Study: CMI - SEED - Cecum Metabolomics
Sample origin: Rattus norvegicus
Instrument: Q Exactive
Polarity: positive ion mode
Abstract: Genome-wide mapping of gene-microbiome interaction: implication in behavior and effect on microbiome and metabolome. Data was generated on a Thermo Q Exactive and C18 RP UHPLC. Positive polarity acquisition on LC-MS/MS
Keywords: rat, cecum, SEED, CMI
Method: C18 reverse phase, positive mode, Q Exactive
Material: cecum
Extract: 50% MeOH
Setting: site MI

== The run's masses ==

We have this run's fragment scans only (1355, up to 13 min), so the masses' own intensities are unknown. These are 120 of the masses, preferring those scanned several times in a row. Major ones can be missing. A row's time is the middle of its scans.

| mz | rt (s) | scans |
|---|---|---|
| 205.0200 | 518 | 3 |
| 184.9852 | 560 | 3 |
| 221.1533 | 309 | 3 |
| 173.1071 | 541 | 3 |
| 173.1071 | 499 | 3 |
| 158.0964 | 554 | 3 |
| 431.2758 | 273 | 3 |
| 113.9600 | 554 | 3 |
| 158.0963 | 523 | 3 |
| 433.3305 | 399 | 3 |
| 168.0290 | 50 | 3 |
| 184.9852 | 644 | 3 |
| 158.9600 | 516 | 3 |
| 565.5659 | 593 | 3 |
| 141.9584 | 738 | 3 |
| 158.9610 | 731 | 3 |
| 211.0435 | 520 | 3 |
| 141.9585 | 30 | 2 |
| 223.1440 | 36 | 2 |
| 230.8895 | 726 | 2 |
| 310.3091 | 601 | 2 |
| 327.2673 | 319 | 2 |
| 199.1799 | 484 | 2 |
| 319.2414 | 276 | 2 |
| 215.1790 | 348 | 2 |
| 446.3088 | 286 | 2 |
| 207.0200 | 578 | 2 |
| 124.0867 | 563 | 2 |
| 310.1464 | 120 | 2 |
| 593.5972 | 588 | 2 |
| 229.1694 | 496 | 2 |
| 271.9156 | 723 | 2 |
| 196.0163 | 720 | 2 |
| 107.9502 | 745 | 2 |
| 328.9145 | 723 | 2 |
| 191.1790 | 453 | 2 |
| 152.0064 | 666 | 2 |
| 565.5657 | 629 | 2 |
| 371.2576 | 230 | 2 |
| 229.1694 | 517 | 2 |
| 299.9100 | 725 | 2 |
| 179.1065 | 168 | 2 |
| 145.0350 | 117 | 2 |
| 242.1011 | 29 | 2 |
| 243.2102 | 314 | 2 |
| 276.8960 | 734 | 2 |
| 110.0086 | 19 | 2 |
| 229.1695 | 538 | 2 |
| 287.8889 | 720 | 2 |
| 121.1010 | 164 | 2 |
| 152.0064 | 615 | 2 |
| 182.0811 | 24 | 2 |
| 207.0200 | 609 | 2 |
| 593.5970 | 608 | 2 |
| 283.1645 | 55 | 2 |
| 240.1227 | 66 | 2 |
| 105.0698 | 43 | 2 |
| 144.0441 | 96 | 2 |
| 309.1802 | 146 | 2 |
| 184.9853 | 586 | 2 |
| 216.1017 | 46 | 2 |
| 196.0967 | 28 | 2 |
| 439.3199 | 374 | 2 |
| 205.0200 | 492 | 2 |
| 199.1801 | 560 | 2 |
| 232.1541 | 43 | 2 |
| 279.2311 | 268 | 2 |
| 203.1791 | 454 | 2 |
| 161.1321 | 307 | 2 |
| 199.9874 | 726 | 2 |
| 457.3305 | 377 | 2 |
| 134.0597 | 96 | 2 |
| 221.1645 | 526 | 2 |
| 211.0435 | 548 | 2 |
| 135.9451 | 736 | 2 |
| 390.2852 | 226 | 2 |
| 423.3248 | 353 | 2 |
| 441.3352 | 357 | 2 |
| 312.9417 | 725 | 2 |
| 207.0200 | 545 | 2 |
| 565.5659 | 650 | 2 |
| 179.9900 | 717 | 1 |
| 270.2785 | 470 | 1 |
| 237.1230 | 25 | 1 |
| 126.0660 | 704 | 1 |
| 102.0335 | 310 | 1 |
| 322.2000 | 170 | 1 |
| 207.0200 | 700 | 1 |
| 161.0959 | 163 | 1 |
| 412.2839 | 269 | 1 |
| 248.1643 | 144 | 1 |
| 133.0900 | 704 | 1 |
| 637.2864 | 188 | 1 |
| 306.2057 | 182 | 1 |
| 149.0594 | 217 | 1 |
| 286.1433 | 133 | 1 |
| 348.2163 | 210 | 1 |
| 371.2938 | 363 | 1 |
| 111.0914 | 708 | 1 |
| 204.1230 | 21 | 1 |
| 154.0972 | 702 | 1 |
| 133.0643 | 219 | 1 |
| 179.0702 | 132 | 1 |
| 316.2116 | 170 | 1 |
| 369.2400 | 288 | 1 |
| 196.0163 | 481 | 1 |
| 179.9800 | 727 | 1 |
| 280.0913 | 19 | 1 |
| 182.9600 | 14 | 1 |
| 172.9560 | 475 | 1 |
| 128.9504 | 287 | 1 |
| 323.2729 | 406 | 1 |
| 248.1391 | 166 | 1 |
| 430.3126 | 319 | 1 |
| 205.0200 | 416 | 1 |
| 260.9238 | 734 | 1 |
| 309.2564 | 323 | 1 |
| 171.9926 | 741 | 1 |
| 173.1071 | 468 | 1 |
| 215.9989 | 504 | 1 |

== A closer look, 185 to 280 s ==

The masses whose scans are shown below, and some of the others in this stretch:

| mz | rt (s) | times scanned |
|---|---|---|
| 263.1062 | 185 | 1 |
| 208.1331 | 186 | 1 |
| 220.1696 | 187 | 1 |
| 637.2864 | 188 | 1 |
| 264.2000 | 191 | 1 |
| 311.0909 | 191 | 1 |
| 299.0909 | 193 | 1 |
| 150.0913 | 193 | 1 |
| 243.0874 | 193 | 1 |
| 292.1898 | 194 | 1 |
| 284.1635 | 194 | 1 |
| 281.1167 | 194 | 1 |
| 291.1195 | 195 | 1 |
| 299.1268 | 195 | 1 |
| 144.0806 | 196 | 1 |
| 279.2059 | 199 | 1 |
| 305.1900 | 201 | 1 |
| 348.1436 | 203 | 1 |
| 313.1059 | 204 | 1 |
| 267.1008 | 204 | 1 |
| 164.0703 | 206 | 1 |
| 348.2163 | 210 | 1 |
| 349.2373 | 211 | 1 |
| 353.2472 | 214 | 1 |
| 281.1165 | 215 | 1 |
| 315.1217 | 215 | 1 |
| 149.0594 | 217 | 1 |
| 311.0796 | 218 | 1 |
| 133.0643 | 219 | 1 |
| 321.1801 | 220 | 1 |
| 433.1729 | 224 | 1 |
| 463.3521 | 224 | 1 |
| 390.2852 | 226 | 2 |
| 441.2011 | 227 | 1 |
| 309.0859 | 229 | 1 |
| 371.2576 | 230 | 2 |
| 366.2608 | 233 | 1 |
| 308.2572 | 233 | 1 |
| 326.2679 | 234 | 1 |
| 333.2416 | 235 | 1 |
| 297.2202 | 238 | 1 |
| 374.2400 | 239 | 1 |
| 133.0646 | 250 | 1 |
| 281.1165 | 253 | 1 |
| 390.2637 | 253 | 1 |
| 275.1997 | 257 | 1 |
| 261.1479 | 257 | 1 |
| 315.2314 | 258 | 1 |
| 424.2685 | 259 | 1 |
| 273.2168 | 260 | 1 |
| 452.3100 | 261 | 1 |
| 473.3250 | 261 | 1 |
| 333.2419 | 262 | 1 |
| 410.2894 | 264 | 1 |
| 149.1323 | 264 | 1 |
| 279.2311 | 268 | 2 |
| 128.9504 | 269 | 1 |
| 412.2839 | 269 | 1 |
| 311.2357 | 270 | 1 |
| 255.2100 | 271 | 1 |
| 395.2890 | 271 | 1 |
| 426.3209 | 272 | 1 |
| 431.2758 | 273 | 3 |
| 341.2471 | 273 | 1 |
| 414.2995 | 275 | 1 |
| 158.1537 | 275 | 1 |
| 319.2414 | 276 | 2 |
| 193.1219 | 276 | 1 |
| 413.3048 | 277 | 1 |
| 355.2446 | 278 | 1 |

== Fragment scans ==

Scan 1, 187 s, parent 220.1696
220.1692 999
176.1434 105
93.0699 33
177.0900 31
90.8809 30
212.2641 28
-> Fragment formulas: 176.1434 C12H18N+, 93.0699 C7H9+. The ion is C14H22NO+.

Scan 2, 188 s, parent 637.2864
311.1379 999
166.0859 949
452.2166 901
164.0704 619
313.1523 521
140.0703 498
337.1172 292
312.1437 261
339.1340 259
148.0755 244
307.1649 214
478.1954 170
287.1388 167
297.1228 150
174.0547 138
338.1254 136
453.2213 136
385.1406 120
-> Assigned product ions: 452.2166 C25H30N3O5+, 337.1172 C19H17N2O4+, 311.1379 C18H19N2O3+, 166.0859 C9H12NO2+, 164.0704 C9H10NO2+, 140.0703 C7H10NO2+. C33H41N4O9+; most likely C33H40N4O9 as [M+H]+. No structure assigned.
Ranked candidates for C33H40N4O9 [M+H]+:
- CC1=C(CCC(=O)O)C(=Cc2[nH]c(CC3NC(=O)C(C(O)CO)=C3C)c(C)c2CCC(=O)O)N=C1C=C1NC(=O)C(C)=C1CCO (in silico) (0.06)
- Cc1c(C=O)[nH]c(Cc2[nH]c3c(c2C)C(=O)C(C(=O)O)C3c2[nH]c(CC3NC(=O)C(CO)C3C)c(C)c2CCC(=O)O)c1CCO (in silico) (0.05)
- other (0.89)

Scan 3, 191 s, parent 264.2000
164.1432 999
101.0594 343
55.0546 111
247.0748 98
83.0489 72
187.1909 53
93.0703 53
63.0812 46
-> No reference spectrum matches. No formula scored well. Fragments with one fitting formula: 55.0546 C4H7+.

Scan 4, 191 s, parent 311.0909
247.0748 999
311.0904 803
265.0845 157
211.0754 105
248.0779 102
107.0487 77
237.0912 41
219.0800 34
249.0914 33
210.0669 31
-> Peaks explained: 265.0845 C17H13O3+, 247.0748 C17H11O2+. C18H15O5+; most likely C18H14O5 as [M+H]+. No structure assigned.

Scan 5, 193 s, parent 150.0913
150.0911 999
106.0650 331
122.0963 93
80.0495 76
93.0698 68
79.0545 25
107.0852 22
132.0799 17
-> Fragments: 122.0963 C8H12N+, 106.0650 C7H8N+. The ion is C9H12NO+.

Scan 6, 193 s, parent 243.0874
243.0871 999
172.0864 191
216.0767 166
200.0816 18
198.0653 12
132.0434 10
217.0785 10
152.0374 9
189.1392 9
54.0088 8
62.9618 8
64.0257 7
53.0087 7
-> Assigned ions: 216.0767 C11H10N3O2+, 200.0816 C11H10N3O+, 172.0864 C10H10N3+. [M+H]+ of C12H10N4O2: lumichrome, Cc1cc2nc3[nH]c(=O)[nH]c(=O)c3nc2cc1C.
Ranked candidates for C12H10N4O2 [M+H]+:
- lumichrome, Cc1cc2nc3[nH]c(=O)[nH]c(=O)c3nc2cc1C (0.93)
- other (0.07)

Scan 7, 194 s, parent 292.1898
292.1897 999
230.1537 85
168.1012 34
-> Peaks explained: 230.1537 C15H20NO+, 168.1012 C9H14NO2+. C17H26NO3+; most likely C17H25NO3 as [M+H]+. No structure assigned.

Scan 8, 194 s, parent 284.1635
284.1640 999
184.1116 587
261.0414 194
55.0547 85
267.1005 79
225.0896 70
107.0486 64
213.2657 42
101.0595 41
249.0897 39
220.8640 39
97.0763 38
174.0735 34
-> C18H22NO2+; most likely C18H21NO2 as [M+H]+. No structure assigned. This scan alone may not settle the call.

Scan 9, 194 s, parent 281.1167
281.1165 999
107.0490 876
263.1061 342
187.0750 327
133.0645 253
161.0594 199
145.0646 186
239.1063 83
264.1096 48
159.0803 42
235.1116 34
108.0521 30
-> Assigned ions: 263.1061 C18H15O2+, 107.0490 C7H7O+. The ion is C18H17O3+.

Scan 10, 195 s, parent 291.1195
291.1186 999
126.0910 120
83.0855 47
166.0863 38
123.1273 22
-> Best ion formula, uncertain: C14H20NaO5+. This scan alone may not settle the call.

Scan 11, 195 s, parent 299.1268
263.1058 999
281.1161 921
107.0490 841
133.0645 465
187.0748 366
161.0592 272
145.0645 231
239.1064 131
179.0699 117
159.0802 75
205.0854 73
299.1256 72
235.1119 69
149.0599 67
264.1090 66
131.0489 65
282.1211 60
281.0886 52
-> Fragments: 281.1161 C18H17O3+, 263.1058 C18H15O2+, 107.0490 C7H7O+. Enterolactone, C18H18O4, [M+H]+, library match (level 2). SMILES O=C1OCC(Cc2cccc(O)c2)C1Cc1cccc(O)c1

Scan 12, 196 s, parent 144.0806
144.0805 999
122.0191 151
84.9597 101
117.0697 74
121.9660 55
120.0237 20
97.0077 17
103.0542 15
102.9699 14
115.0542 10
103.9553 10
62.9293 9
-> The ion is C10H10N+. Possibly formed in the source.

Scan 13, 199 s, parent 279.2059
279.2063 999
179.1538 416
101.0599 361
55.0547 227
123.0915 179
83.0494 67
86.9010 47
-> Peaks explained: 179.1538 C11H19N2+, 123.0915 C7H11N2+, 101.0599 C5H9O2+, 55.0547 C4H7+. Best ion formula, uncertain: C16H27N2O2+.

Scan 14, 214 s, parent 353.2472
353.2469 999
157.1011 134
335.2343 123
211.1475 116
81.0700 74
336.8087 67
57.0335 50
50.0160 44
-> Best ion formula, uncertain: C24H33O2+.
Ranked candidates for C24H32O2 [M+H]+:
- C=CC1CC2=CC(=O)CCC2C2CCC3(CC)C(CCC34C=CCO4)C12 (0.22)
- OC12CCCC34C5CCCC13C1C5C3CCCC15C1(O)CCCC35C4C21 (0.09)
- CCC12CCC3C4CCC(=O)C=C4C4CC4C3C1C1CC1C21CCCO1 (0.06)
- other (0.63)

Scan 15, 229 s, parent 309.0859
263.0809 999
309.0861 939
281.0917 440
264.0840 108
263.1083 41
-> Fragment formulas: 281.0917 C16H13N2O3+, 263.0809 C16H11N2O2+. [M+H]+ of C17H12N2O4, probably Flazin, O=C(O)c1cc2c([nH]c3ccccc32)c(-c2ccc(CO)o2)n1.
Ranked candidates for C17H12N2O4 [M+H]+:
- Flazin, O=C(O)c1cc2c([nH]c3ccccc32)c(-c2ccc(CO)o2)n1 (0.74)
- other (0.26)

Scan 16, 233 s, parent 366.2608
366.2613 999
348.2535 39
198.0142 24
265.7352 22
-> Best ion formula, uncertain: C19H37NNaO4+. This scan alone may not settle the call.

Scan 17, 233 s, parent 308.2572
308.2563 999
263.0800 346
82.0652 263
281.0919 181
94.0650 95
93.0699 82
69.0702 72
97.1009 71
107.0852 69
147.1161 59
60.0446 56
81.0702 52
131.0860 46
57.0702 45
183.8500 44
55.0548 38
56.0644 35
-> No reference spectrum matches. No formula scored well. Fragments with one fitting formula: 97.1009 C7H13+, 94.0650 C6H8N+, 93.0699 C7H9+, 82.0652 C5H8N+, 69.0702 C5H9+.

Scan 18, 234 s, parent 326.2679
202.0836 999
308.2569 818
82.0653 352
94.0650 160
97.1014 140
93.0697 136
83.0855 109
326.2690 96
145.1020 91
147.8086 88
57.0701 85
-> Assigned ions: 308.2569 C19H34NO2+, 82.0653 C5H8N+. C19H36NO3+; most likely C19H35NO3 as [M+H]+. No structure assigned.
Ranked candidates for C19H35NO3 [M+H]+:
- Fluvirucinin C2, CCC1CCCC(O)(CC)CCCNC(=O)C(CC)C(=O)CC1 (0.13)
- other (0.87)

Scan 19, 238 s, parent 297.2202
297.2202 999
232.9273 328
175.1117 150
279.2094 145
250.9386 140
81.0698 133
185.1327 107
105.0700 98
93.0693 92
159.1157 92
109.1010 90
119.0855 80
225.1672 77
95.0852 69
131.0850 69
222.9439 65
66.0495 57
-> Fragment formulas: 279.2094 C21H27+, 185.1327 C14H17+, 175.1117 C12H15O+, 81.0698 C6H9+. Best ion formula, uncertain: C21H29O+.
Ranked candidates:
- Alfaxalone, CC(=O)C1CCC2C3CCC4CC(O)CCC4(C)C3C(=O)CC12C as [M+H-2H2O]+ (0.23)
- C#CC1(O)CCC2C3CCC4=CCCCC4C3C(=C)CC21C as [M+H]+ (0.08)
- CC(=O)C1=CCC2C3CC=C4C=CCCC4(C)C3CCC12C as [M+H]+ (0.05)
- 16-Dehydropregnenolone, CC(=O)C1=CCC2C3CC=C4CC(O)CCC4(C)C3CCC12C as [M+H-H2O]+ (0.04)
- C=CC1=CCC2C3CC=C4CC(=O)CCC4(C)C3CCC12C as [M+H]+ (0.04)
- other (0.56)

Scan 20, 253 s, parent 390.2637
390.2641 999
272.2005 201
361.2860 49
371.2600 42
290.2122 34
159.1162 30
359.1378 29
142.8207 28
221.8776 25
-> Peaks explained: 290.2122 C18H28NO2+, 272.2005 C18H26NO+, 159.1162 C12H15+. Best ion formula, uncertain: C23H36NO4+.

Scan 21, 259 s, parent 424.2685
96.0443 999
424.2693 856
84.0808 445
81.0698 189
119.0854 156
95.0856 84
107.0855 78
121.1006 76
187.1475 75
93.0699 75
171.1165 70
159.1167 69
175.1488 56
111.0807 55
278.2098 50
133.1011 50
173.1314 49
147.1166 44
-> Best ion formula, uncertain: C23H38NO6+.

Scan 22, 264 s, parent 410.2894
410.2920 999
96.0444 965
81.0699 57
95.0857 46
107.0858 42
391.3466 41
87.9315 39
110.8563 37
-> The ion is C23H40NO5+. This scan alone may not settle the call.

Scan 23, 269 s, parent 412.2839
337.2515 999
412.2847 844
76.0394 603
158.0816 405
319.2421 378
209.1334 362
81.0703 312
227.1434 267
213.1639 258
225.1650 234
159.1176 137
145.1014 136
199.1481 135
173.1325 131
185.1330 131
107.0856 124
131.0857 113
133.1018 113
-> Fragments: 337.2515 C24H33O+, 319.2421 C24H31+, 158.0816 C7H12NO3+, 76.0394 C2H6NO2+. C26H38NO3+; most likely C26H41NO5 as [M+H-2H2O]+. No structure assigned.

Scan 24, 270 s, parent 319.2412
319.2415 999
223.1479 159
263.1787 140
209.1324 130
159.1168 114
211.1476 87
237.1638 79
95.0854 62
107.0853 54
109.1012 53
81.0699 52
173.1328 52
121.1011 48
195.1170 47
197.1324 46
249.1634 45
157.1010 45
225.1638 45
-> Assigned product ions: 263.1787 C20H23+, 223.1479 C17H19+, 209.1324 C16H17+, 159.1168 C12H15+. Best ion formula, uncertain: C24H31+.

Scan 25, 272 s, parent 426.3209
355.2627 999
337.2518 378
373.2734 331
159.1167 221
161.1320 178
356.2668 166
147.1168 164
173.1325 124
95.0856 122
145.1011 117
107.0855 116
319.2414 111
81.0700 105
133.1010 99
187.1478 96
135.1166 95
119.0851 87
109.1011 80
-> Assigned product ions: 355.2627 C24H35O2+, 337.2518 C24H33O+. C24H40O5, [M+NH4]+: cholic acid or an isomer (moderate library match). CC(CCC(=O)O)C1CCC2C3C(O)CC4CC(O)CCC4(C)C3CC(O)C12C

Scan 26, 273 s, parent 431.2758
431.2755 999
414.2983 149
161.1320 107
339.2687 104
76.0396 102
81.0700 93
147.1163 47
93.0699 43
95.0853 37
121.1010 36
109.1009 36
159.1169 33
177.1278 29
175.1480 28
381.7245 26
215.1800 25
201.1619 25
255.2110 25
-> Elutes with scan 25, and the two masses fit one molecule, C24H40O5, as [M+NH4]+ there and [M+Na]+ here. The ion is then C24H40NaO5+.
Ranked candidates for C24H40O5 [M+Na]+:
- cholic acid, CC(CCC(=O)O)C1CCC2C3C(O)CC4CC(O)CCC4(C)C3CC(O)C12C (0.17)
- avicholic acid, CC(CCC(=O)O)C1C(O)CC2C3C(O)CC4CC(O)CCC4(C)C3CCC21C (0.09)
- 6a,12a-Dihydroxylithocholic acid, CC(CCC(=O)O)C1CCC2C3CC(O)C4CC(O)CCC4(C)C3CC(O)C12C (0.09)
- CC(C(=O)OCCO)C1CCC2C3C(O)CC4CC(O)CCC4(C)C3CCC12C (0.08)
- Muricholic acid, CC(CCC(=O)O)C1CCC2C3C(O)C(O)C4CC(O)CCC4(C)C3CCC12C (0.07)
- other (0.50)

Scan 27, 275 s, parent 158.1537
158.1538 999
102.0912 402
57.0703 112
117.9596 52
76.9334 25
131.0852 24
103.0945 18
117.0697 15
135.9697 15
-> C9H20NO+; most likely C9H19NO as [M+H]+. No structure assigned. This scan alone may not settle the call.

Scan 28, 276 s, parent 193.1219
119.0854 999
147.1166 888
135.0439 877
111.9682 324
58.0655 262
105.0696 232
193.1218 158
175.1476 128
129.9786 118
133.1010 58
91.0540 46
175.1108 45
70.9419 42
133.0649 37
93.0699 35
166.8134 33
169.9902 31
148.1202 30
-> Fragment formulas: 147.1166 C11H15+, 135.0439 C8H7O2+, 133.1010 C10H13+, 119.0854 C9H11+, 105.0696 C8H9+, 91.0540 C7H7+. C12H17O2+; most likely C12H16O2 as [M+H]+. No structure assigned.

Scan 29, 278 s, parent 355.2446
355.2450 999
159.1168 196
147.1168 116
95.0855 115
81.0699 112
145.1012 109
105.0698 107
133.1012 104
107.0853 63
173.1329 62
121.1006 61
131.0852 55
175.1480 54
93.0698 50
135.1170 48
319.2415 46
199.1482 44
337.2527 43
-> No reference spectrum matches. Candidate ion formulas, none certain: C24H35S+ 0.09. Fragments with one fitting formula: 159.1168 C12H15+, 147.1168 C11H15+, 145.1012 C11H13+, 95.0855 C7H11+, 81.0699 C6H9+.

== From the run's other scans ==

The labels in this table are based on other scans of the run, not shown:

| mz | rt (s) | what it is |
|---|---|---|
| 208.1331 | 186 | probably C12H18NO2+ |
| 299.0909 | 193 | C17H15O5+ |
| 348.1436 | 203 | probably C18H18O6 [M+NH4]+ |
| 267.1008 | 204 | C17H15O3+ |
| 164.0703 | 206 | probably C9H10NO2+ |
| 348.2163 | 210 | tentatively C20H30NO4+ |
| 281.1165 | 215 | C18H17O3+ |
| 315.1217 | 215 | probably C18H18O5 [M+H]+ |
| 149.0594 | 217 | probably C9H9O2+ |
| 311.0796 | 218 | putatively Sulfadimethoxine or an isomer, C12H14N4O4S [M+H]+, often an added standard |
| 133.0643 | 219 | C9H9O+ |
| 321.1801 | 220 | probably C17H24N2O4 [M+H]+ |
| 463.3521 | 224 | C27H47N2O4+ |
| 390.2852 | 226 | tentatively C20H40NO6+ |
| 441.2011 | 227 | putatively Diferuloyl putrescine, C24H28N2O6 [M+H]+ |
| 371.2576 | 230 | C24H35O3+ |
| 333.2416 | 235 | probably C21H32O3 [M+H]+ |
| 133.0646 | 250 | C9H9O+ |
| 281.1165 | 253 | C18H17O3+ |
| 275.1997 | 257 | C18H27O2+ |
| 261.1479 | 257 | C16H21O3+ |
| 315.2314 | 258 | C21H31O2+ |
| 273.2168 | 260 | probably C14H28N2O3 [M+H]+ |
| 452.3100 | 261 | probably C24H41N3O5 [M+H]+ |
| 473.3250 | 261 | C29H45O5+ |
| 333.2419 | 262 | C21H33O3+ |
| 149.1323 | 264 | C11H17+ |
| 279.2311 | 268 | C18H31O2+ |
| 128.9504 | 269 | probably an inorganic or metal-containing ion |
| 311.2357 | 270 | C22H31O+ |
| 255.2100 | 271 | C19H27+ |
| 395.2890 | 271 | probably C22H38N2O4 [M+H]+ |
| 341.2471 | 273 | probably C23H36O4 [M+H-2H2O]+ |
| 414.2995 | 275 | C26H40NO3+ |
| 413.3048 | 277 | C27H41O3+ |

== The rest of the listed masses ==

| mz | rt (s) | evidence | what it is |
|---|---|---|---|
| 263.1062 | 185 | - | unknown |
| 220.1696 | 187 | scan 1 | C14H22NO+ |
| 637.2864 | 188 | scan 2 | probably C33H40N4O9 [M+H]+ |
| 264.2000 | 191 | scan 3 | unknown |
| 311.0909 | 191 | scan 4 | probably C18H14O5 [M+H]+ |
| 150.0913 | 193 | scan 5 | C9H12NO+ |
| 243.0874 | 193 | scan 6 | lumichrome, C12H10N4O2 [M+H]+ |
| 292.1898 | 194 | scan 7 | probably C17H25NO3 [M+H]+ |
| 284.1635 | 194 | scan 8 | probably C18H21NO2 [M+H]+ |
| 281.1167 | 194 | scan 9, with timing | probably [M+H-H2O]+ of the molecule that gives 299.1268 (putatively Enterolactone) |
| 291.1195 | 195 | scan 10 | tentatively C14H20NaO5+ |
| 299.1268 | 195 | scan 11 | putatively Enterolactone, C18H18O4 [M+H]+ |
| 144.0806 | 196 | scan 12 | probably C10H10N+ |
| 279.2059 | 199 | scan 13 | tentatively C16H27N2O2+ |
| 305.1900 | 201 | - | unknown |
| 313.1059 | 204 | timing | probably [M+H-H2O]+ of the molecule that gives 348.1436 (C18H18O6) |
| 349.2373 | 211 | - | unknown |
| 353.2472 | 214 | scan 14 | tentatively C24H33O2+ |
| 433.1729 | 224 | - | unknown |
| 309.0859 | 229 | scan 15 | likely Flazin, C17H12N2O4 [M+H]+ |
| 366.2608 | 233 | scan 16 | tentatively C19H37NNaO4+ |
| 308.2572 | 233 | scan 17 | unknown |
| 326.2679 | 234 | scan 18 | probably C19H35NO3 [M+H]+ |
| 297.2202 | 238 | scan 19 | tentatively C21H29O+ |
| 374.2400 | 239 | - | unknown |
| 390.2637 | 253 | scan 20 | tentatively C23H36NO4+ |
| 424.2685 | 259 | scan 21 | tentatively C23H38NO6+ |
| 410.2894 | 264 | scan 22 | probably C23H40NO5+ |
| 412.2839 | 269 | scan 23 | probably C26H41NO5 [M+H-2H2O]+ |
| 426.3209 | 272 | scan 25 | tentatively cholic acid or an isomer, C24H40O5 [M+NH4]+ |
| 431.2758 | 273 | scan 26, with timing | probably [M+Na]+ of the molecule that gives 426.3209 (tentatively cholic acid or an isomer) |
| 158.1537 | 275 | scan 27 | probably C9H19NO [M+H]+ |
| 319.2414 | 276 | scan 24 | tentatively C24H31+ |
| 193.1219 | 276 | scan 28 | probably C12H16O2 [M+H]+ |
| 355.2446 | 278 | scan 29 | unknown |

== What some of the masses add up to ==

- At 195 s, 2 masses probably come from one molecule, putatively Enterolactone (C18H18O4): 299.1268 [M+H]+ and 281.1167 [M+H-H2O]+.
- At 203 s, 2 masses probably come from one molecule, C18H18O6: 348.1436 [M+NH4]+ and 313.1059 [M+H-H2O]+.
- At 272 s, 2 masses probably come from one molecule, tentatively cholic acid or an isomer (C24H40O5): 426.3209 [M+NH4]+ and 431.2758 [M+Na]+.